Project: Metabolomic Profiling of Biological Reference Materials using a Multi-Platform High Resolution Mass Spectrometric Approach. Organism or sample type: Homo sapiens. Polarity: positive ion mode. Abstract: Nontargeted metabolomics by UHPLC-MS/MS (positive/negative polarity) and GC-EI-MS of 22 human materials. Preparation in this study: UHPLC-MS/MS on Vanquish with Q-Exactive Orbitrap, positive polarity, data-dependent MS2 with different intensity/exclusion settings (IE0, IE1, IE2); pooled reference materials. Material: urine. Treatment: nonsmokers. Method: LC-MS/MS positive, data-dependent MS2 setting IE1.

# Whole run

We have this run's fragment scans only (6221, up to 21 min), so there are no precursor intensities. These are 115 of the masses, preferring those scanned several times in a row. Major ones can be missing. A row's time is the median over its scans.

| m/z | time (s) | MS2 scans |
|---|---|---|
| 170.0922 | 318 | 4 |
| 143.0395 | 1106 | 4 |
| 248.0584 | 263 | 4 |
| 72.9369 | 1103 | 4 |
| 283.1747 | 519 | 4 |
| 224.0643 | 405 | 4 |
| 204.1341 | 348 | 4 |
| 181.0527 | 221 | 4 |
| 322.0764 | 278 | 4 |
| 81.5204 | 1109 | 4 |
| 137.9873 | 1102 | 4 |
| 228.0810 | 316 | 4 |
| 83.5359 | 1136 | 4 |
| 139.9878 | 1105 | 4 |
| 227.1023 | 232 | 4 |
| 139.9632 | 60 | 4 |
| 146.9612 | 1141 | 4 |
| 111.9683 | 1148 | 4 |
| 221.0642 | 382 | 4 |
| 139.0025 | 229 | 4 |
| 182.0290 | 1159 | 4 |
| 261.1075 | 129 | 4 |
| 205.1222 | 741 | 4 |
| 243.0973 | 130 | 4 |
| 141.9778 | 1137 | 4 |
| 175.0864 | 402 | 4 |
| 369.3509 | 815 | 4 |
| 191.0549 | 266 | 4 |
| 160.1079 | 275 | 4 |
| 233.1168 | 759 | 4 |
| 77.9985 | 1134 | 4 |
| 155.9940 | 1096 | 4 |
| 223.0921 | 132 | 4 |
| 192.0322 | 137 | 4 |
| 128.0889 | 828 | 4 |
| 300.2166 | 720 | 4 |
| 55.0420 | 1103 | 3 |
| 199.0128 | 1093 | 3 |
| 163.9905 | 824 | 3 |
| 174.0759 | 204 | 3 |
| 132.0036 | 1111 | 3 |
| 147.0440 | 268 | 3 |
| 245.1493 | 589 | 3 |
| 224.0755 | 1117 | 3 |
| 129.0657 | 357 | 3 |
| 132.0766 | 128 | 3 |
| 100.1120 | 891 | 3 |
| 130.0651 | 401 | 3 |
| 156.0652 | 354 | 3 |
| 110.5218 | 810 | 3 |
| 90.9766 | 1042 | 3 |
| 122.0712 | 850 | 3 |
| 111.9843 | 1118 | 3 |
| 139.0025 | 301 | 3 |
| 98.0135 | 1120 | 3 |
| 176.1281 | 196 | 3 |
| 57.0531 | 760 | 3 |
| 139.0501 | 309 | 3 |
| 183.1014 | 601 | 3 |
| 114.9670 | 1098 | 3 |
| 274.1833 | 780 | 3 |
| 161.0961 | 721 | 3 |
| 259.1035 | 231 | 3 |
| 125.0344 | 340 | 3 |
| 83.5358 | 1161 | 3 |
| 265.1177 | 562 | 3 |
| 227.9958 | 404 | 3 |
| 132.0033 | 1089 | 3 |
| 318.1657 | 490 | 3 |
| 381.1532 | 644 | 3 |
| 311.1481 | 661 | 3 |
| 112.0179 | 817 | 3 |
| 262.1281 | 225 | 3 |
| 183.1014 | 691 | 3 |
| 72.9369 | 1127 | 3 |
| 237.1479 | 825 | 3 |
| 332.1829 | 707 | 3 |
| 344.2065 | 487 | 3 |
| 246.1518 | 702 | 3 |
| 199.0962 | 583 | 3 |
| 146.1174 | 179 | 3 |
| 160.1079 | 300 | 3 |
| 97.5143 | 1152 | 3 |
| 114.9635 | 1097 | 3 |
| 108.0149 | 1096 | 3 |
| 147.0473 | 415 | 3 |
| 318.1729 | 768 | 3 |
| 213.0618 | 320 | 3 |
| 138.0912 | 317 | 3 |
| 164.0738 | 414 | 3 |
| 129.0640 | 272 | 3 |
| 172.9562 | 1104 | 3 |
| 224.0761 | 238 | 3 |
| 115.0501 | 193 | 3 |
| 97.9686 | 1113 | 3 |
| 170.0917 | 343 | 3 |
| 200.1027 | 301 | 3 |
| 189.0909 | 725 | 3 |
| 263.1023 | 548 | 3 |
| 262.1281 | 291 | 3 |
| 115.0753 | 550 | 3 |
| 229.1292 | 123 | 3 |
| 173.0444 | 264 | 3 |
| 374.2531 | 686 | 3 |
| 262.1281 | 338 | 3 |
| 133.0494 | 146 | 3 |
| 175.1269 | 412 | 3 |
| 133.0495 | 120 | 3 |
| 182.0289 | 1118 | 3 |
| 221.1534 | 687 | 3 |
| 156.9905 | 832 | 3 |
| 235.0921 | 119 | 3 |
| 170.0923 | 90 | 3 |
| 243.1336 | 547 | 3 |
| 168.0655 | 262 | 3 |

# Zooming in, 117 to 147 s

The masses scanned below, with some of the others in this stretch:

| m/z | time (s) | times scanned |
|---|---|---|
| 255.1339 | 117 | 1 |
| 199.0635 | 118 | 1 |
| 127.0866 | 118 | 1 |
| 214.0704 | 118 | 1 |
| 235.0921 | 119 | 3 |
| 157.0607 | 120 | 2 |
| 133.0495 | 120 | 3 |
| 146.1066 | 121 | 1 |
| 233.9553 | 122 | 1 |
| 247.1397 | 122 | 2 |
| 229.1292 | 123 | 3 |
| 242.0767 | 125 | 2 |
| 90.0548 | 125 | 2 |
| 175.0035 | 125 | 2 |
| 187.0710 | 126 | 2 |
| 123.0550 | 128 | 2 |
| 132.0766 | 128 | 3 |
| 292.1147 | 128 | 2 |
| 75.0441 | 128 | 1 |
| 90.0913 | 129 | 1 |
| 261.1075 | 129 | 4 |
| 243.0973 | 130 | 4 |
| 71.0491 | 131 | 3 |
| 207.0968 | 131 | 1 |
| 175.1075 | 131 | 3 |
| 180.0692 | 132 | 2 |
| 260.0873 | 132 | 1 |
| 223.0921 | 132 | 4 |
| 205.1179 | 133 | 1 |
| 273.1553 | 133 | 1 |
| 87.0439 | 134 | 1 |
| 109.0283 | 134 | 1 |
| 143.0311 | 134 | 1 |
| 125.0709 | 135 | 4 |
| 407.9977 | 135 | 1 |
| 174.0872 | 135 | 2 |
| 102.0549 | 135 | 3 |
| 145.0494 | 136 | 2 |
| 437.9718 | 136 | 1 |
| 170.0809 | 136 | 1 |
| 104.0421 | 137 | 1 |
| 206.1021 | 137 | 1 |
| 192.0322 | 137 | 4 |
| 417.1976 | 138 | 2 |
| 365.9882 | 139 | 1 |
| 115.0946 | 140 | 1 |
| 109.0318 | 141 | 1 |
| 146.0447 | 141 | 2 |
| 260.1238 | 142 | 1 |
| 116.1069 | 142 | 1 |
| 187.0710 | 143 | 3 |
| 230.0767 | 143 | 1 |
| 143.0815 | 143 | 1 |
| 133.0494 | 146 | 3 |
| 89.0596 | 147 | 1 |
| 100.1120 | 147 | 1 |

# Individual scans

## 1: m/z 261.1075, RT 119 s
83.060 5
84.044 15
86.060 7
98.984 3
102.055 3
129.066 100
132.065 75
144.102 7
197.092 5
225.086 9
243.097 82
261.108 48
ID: C10H17N2O6+; most likely C10H16N2O6 as [M+H]+. No structure assigned. Confidence 0.98. Class: Carboxylic acids and derivatives.
Peak formulas, by exact mass:
83.060 C4H7N2+
84.044 C4H6NO+
86.060 C4H8NO+
129.066 C5H9N2O2+
132.065 C5H10NO3+
144.102 C7H14NO2+
197.092 C9H13N2O3+ (loss of CH2O2 + H2O)
225.086 C10H13N2O4+ (loss of 2 H2O)
243.097 C10H15N2O5+ (loss of H2O)
261.108 precursor

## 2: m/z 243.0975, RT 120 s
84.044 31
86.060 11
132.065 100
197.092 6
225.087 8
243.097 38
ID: Appears at about the same time as scan 1, and the two masses fit one molecule, C10H16N2O6, as [M+H]+ there and [M+H-H2O]+ here. That would make the ion C10H15N2O5+.
Peak formulas, by exact mass:
84.044 C4H6NO+
86.060 C4H8NO+
132.065 C5H10NO3+
197.092 C9H13N2O3+ (loss of CH2O2)
225.087 C10H13N2O4+ (loss of H2O)
243.097 precursor

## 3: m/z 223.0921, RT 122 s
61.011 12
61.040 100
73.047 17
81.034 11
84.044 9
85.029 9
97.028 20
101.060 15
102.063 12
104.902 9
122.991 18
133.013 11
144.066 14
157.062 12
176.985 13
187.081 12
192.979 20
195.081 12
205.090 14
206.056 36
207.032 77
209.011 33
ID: Best ion formula, uncertain: C7H15N2O6+. This ion alone may not settle the call.

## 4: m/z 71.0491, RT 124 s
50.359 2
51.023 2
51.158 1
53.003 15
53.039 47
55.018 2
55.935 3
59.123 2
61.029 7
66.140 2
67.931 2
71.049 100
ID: Best ion formula, uncertain: C4H7O+. Confidence 0.87.
Ranked candidates for C4H8O2 [M+H-H2O]+:
Ethyl acetate, CCOC(C)=O (18%)
butyrate, CCCC(=O)O (5%)
4-Hydroxy-2-butanone, CC(=O)CCO (4%)
isobutanoate, CC(C)C(=O)O (3%)
none of these (70%)
Peak formulas, by exact mass:
53.039 C4H5+ (loss of H2O)
55.018 C3H3O+ (loss of CH4)
71.049 precursor

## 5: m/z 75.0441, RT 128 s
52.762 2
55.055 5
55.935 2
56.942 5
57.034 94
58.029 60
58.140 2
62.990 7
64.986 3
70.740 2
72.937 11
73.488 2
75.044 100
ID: C3H7O2+; most likely C3H6O2 as [M+H]+. No structure assigned. Confidence 0.94.
Peak formulas, by exact mass:
57.034 C3H5O+ (loss of H2O)
75.044 precursor

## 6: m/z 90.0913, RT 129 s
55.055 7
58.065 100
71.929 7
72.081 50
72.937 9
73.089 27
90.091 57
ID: C4H12NO+; most likely C4H11NO as [M+H]+. No structure assigned. Confidence 0.95.
Ranked candidates for C4H11NO [M+H]+:
Diethylhydroxylamine, CCN(O)CC (23%)
none of these (77%)
Peak formulas, by exact mass:
55.055 C4H7+ (loss of H2O + NH3)
58.065 C3H8N+ (loss of CH4O)
72.081 C4H10N+ (loss of H2O)
90.091 precursor

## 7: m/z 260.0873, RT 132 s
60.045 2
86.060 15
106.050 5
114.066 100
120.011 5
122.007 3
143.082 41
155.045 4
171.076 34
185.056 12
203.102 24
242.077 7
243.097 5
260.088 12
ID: Best ion formula, uncertain: C9H14N3O6+. Confidence 0.78.
Peak formulas, by exact mass:
86.060 C4H8NO+
106.050 C3H8NO3+
114.066 C4H8N3O+
143.082 C6H11N2O2+
171.076 C7H11N2O3+ (loss of C2H3NO3)
185.056 C7H9N2O4+ (loss of C2H5NO2)
242.077 C9H12N3O5+ (loss of H2O)
260.088 precursor

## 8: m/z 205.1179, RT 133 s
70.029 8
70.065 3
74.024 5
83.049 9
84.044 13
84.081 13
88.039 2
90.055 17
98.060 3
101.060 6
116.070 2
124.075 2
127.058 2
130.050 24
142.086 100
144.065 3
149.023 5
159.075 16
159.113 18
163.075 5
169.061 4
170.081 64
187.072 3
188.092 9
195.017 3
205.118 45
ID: C8H17N2O4+; most likely C8H16N2O4 as [M+H]+. No structure assigned. Confidence 0.94. Class: Carboxylic acids and derivatives.
Peak formulas, by exact mass:
70.029 C3H4NO+
74.024 C2H4NO2+
83.049 C5H7O+
84.044 C4H6NO+
84.081 C5H10N+
90.055 C3H8NO2+
101.060 C5H9O2+
130.050 C5H8NO3+ (loss of C3H9NO)
142.086 C7H12NO2+ (loss of CH5NO2)
159.113 C7H15N2O2+ (loss of CH2O2)
170.081 C8H12NO3+ (loss of H2O + NH3)
188.092 C8H14NO4+ (loss of NH3)
205.118 precursor

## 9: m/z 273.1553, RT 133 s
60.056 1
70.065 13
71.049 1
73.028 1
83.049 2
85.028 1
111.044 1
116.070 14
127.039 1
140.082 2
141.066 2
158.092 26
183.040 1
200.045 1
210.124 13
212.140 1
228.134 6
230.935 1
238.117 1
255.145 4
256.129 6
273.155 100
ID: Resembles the [M+H]+ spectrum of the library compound (Cc1[nH]c(NCCCC(N)C(=O)O)nc1O, m/z 229.1295); the precursor differs by +C2H4O. That gives C11H20N4O4 ([M+H]+). The link is tentative.
Peak formulas, by exact mass:
70.065 C4H8N+
116.070 C5H10NO2+
158.092 C6H12N3O2+
210.124 C10H16N3O2+ (loss of CH5NO2)
212.140 C10H18N3O2+ (loss of CH3NO2)
228.134 C10H18N3O3+ (loss of CH3NO)
255.145 C11H19N4O3+ (loss of H2O)
256.129 C11H18N3O4+ (loss of NH3)
273.155 precursor

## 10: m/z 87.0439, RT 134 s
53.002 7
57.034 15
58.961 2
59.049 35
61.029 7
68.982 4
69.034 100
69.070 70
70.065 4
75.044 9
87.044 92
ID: C4H7O2+; most likely C4H6O2 as [M+H]+. No structure assigned. Confidence 0.97.
Ranked candidates for C4H6O2 [M+H]+:
1,4-Butynediol, OCC#CCO (5%)
O=C1CCOC1 (3%)
CC(=O)C(C)=O (3%)
none of these (89%)
Peak formulas, by exact mass:
53.002 C3HO+
57.034 C3H5O+ (loss of CH2O)
59.049 C3H7O+ (loss of CO)
61.029 C2H5O2+ (loss of C2H2)
69.034 C4H5O+ (loss of H2O)
87.044 precursor

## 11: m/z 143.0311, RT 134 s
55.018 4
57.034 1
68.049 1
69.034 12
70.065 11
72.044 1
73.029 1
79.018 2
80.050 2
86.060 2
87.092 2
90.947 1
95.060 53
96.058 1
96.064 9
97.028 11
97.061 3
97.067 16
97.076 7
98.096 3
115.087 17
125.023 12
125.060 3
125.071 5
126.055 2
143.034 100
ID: Formula: undetermined. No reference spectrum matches.

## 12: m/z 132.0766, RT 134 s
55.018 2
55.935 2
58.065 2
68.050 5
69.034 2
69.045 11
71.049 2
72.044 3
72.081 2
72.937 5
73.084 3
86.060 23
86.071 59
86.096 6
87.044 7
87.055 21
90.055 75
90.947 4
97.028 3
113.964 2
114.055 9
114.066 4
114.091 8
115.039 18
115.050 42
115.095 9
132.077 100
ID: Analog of Glycocyamine (N=C(N)NCC(=O)O); mass difference +14.0157, +CH2. Formula C4H9N3O2, [M+H]+. The link is tentative.
Peak formulas, by exact mass:
58.065 C3H8N+ (loss of CH2N2O2)
69.045 C3H5N2+ (loss of CH5NO2)
86.071 C3H8N3+ (loss of CH2O2)
87.055 C3H7N2O+ (loss of CH3NO)
90.055 C3H8NO2+ (loss of CH2N2)
114.066 C4H8N3O+ (loss of H2O)
115.050 C4H7N2O2+ (loss of NH3)
132.077 precursor

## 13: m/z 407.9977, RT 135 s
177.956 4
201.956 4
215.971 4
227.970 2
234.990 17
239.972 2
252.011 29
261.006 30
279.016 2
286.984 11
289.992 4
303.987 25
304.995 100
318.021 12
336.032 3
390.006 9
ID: Ranked ion formulas (unconfirmed): C11H10N3O12S+ 0.30. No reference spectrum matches.

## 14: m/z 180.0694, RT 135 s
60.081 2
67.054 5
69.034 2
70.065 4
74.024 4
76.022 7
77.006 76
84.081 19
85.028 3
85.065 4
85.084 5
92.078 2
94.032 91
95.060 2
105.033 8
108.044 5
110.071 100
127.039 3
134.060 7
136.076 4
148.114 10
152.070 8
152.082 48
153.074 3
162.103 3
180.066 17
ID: By mass alone: 84.081 C5H10N+. Formula: undetermined. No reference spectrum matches.

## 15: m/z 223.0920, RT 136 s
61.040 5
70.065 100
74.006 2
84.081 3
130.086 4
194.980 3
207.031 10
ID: Best ion formula, uncertain: C7H15N2O6+. This ion alone may not settle the call. Confidence 0.72.
Peak formulas, by exact mass:
70.065 C4H8N+

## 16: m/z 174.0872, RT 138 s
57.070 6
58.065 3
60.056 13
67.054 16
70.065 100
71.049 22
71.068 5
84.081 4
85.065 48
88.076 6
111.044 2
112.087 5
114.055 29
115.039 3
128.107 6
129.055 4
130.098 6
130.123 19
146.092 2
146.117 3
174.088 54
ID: C6H12N3O3+; most likely C6H11N3O3 as [M+H]+. No structure assigned. Confidence 0.87.
Ranked candidates for C6H11N3O3 [M+H]+:
2-oxoarginine, N=C(N)NCCCC(=O)C(=O)O (38%)
5-(hydrazinylmethylideneamino)-2-oxopentanoic acid, NN=CNCCCC(=O)C(=O)O (6%)
none of these (56%)
Peak formulas, by exact mass:
57.070 C4H9+
67.054 C5H7+
70.065 C4H8N+
71.049 C4H7O+
85.065 C5H9O+ (loss of CH3N3O2)
88.076 C4H10NO+ (loss of C2H2N2O2)
112.087 C5H10N3+ (loss of CH2O3)
114.055 C5H8NO2+ (loss of CH4N2O)
130.098 C5H12N3O+ (loss of CO2)
174.088 precursor

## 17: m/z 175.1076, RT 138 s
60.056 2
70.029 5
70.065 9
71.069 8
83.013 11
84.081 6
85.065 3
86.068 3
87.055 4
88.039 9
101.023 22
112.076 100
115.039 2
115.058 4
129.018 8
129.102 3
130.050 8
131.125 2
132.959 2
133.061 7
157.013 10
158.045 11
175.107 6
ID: C7H15N2O3+; most likely C7H14N2O3 as [M+H]+. No structure assigned. Confidence 0.95. Class: Carboxylic acids and derivatives.
Peak formulas, by exact mass:
70.029 C3H4NO+
70.065 C4H8N+
83.013 C4H3O2+
84.081 C5H10N+ (loss of C2H5NO3)
87.055 C3H7N2O+ (loss of C4H8O2)
88.039 C3H6NO2+ (loss of C4H9NO)
101.023 C4H5O3+ (loss of C3H10N2)
112.076 C6H10NO+ (loss of CH5NO2)
130.050 C5H8NO3+ (loss of C2H7N)
133.061 C4H9N2O3+ (loss of C3H6)
175.107 precursor

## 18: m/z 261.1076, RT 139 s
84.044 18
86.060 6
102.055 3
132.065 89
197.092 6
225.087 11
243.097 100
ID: C10H17N2O6+; most likely C10H16N2O6 as [M+H]+. No structure assigned. Confidence 0.99. Class: Carboxylic acids and derivatives.
Ranked candidates for C10H16N2O6 [M+H]+:
NC(CCC(=O)O)C(=O)N1CC(O)CC1C(=O)O (49%)
NC(CCC(=O)O)C(=O)NC(C=O)CCC(=O)O (9%)
NC(CCC(=O)O)C(=O)OC1CNC(C(=O)O)C1 (4%)
NC(CCC(=O)O)C(=O)N1CCC(O)C1C(=O)O (in silico) (3%)
none of these (35%)
Peak formulas, by exact mass:
84.044 C4H6NO+
86.060 C4H8NO+
132.065 C5H10NO3+
197.092 C9H13N2O3+ (loss of CH2O2 + H2O)
225.087 C10H13N2O4+ (loss of 2 H2O)
243.097 C10H15N2O5+ (loss of H2O)

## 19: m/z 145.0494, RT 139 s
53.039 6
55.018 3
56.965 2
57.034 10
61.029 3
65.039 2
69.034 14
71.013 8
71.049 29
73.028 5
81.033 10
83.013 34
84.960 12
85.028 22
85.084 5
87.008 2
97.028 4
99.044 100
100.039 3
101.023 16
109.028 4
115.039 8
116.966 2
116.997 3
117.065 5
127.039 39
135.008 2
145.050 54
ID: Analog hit: Monomethyl glutaric acid | COC(=O)CCCC(=O)O | [M+H-H2O]+ | delta +15.9949 | +O. Ion formula C6H9O4+. The scaffold is a hypothesis.
Peak formulas, by exact mass:
53.039 C4H5+ (loss of C2H4O4)
55.018 C3H3O+ (loss of C3H6O3)
57.034 C3H5O+ (loss of C3H4O3)
61.029 C2H5O2+ (loss of C4H4O2)
65.039 C5H5+ (loss of CH4O4)
69.034 C4H5O+ (loss of C2H4O3)
71.013 C3H3O2+ (loss of C3H6O2)
71.049 C4H7O+ (loss of C2H2O3)
73.028 C3H5O2+ (loss of C3H4O2)
81.033 C5H5O+ (loss of CH2O2 + H2O)
85.028 C4H5O2+ (loss of C2H4O2)
97.028 C5H5O2+ (loss of CH4O2)
99.044 C5H7O2+ (loss of CH2O2)
101.023 C4H5O3+ (loss of C2H4O)
115.039 C5H7O3+ (loss of CH2O)
127.039 C6H7O3+ (loss of H2O)
145.050 precursor

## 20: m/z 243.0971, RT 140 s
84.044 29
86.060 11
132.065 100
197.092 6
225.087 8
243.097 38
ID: This mass peaks at the same time as that of scan 1, and the two masses fit one molecule, C10H16N2O6, as [M+H]+ there and [M+H-H2O]+ here. So this ion is probably C10H15N2O5+.
Peak formulas, by exact mass:
84.044 C4H6NO+
86.060 C4H8NO+
132.065 C5H10NO3+
197.092 C9H13N2O3+ (loss of CH2O2)
225.087 C10H13N2O4+ (loss of H2O)
243.097 precursor

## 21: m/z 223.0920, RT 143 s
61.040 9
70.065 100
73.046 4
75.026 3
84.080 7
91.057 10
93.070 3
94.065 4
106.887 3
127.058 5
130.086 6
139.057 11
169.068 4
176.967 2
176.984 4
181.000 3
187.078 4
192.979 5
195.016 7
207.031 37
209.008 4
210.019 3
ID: Best ion formula, uncertain: C7H15N2O6+. This ion alone may not settle the call. Confidence 0.71.
Peak formulas, by exact mass:
70.065 C4H8N+
84.080 C5H10N+
130.086 C6H12NO2+ (loss of CH3NO4)

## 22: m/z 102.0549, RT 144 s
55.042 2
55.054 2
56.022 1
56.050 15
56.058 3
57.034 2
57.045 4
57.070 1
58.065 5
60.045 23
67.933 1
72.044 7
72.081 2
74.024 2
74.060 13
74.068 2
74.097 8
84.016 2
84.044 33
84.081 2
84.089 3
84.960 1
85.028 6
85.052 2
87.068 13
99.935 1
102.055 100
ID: Ion formula C4H8NO2+; adduct and structure open. Confidence 1.00.
Peak formulas, by exact mass:
56.050 C3H6N+ (loss of CH2O2)
57.034 C3H5O+ (loss of CH3NO)
58.065 C3H8N+ (loss of CO2)
60.045 C2H6NO+ (loss of C2H2O)
72.044 C3H6NO+ (loss of CH2O)
74.024 C2H4NO2+ (loss of C2H4)
74.060 C3H8NO+ (loss of CO)
84.044 C4H6NO+ (loss of H2O)
85.028 C4H5O2+ (loss of NH3)
102.055 precursor

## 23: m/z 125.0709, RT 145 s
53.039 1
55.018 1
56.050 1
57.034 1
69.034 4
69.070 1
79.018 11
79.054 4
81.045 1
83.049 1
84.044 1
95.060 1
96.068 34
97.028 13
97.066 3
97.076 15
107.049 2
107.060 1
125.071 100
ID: Ion formula C6H9N2O+; adduct and structure open. Confidence 0.98.
Peak formulas, by exact mass:
69.034 C4H5O+ (loss of C2H4N2)
69.070 C5H9+ (loss of CN2O)
79.018 C5H3O+ (loss of CH6N2)
84.044 C4H6NO+ (loss of C2H3N)
97.076 C5H9N2+ (loss of CO)
125.071 precursor

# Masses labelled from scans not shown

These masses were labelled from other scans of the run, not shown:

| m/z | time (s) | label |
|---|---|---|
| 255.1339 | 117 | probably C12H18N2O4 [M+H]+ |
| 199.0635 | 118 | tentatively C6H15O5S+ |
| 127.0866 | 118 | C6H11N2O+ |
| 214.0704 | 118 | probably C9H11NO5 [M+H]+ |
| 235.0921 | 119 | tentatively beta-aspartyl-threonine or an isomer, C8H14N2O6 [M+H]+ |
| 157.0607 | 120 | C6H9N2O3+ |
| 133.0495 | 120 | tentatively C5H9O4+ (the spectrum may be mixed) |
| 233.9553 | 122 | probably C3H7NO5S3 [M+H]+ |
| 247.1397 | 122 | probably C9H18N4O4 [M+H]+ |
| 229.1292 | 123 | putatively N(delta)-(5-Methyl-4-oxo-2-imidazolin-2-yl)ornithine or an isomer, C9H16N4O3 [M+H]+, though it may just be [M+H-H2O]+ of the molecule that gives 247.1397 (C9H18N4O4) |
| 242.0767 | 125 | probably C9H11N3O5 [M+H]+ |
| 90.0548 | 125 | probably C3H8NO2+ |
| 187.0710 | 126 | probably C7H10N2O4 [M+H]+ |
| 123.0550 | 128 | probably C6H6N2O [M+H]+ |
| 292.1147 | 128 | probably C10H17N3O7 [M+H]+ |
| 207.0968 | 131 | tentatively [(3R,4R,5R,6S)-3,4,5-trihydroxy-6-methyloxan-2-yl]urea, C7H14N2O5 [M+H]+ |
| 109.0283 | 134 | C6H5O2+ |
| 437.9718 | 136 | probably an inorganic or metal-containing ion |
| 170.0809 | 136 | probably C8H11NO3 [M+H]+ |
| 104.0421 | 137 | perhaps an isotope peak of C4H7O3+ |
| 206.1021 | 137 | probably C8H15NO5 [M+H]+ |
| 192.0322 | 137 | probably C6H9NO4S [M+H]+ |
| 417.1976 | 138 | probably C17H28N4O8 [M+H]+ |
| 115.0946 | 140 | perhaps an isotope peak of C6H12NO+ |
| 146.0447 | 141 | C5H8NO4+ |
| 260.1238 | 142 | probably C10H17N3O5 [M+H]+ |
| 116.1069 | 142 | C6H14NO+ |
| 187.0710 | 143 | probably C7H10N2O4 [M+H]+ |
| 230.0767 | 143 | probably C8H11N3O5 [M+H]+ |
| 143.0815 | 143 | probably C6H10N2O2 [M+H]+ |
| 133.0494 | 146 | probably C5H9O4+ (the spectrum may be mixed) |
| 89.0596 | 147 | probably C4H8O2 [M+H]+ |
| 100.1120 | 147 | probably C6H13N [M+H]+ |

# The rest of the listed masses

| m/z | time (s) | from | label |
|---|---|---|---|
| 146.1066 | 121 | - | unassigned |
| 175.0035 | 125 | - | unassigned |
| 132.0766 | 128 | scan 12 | probably C4H9N3O2 [M+H]+ |
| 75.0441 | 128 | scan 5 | probably C3H6O2 [M+H]+ |
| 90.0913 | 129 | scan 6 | probably C4H11NO [M+H]+ |
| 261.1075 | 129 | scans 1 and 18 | probably C10H16N2O6 [M+H]+ |
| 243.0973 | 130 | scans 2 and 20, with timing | probably [M+H-H2O]+ of the molecule that gives 261.1075 (C10H16N2O6) |
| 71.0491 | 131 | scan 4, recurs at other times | tentatively C4H7O+ (perhaps background, or a peak's tail) |
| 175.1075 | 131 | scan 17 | probably C7H14N2O3 [M+H]+ |
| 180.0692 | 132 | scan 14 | unassigned |
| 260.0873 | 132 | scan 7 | tentatively C9H14N3O6+ |
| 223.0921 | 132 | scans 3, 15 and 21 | tentatively C7H15N2O6+ |
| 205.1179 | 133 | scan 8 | probably C8H16N2O4 [M+H]+ |
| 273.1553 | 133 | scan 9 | probably C11H20N4O4 [M+H]+ |
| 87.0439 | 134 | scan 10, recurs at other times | probably C4H6O2 [M+H]+ (perhaps background, or a peak's tail) |
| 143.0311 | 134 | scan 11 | unassigned |
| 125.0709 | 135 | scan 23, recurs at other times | C6H9N2O+ (perhaps background, or a peak's tail) |
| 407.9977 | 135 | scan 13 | unassigned |
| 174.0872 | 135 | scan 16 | probably C6H11N3O3 [M+H]+ |
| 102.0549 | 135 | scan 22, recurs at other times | C4H8NO2+ (perhaps background, or a peak's tail) |
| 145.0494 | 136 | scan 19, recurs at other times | C6H9O4+ (perhaps background, or a peak's tail) |
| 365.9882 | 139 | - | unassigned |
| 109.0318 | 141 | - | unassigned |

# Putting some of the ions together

- At 129 s, 2 masses probably come from one molecule, C10H16N2O6: 261.1075 [M+H]+ and 243.0973 [M+H-H2O]+.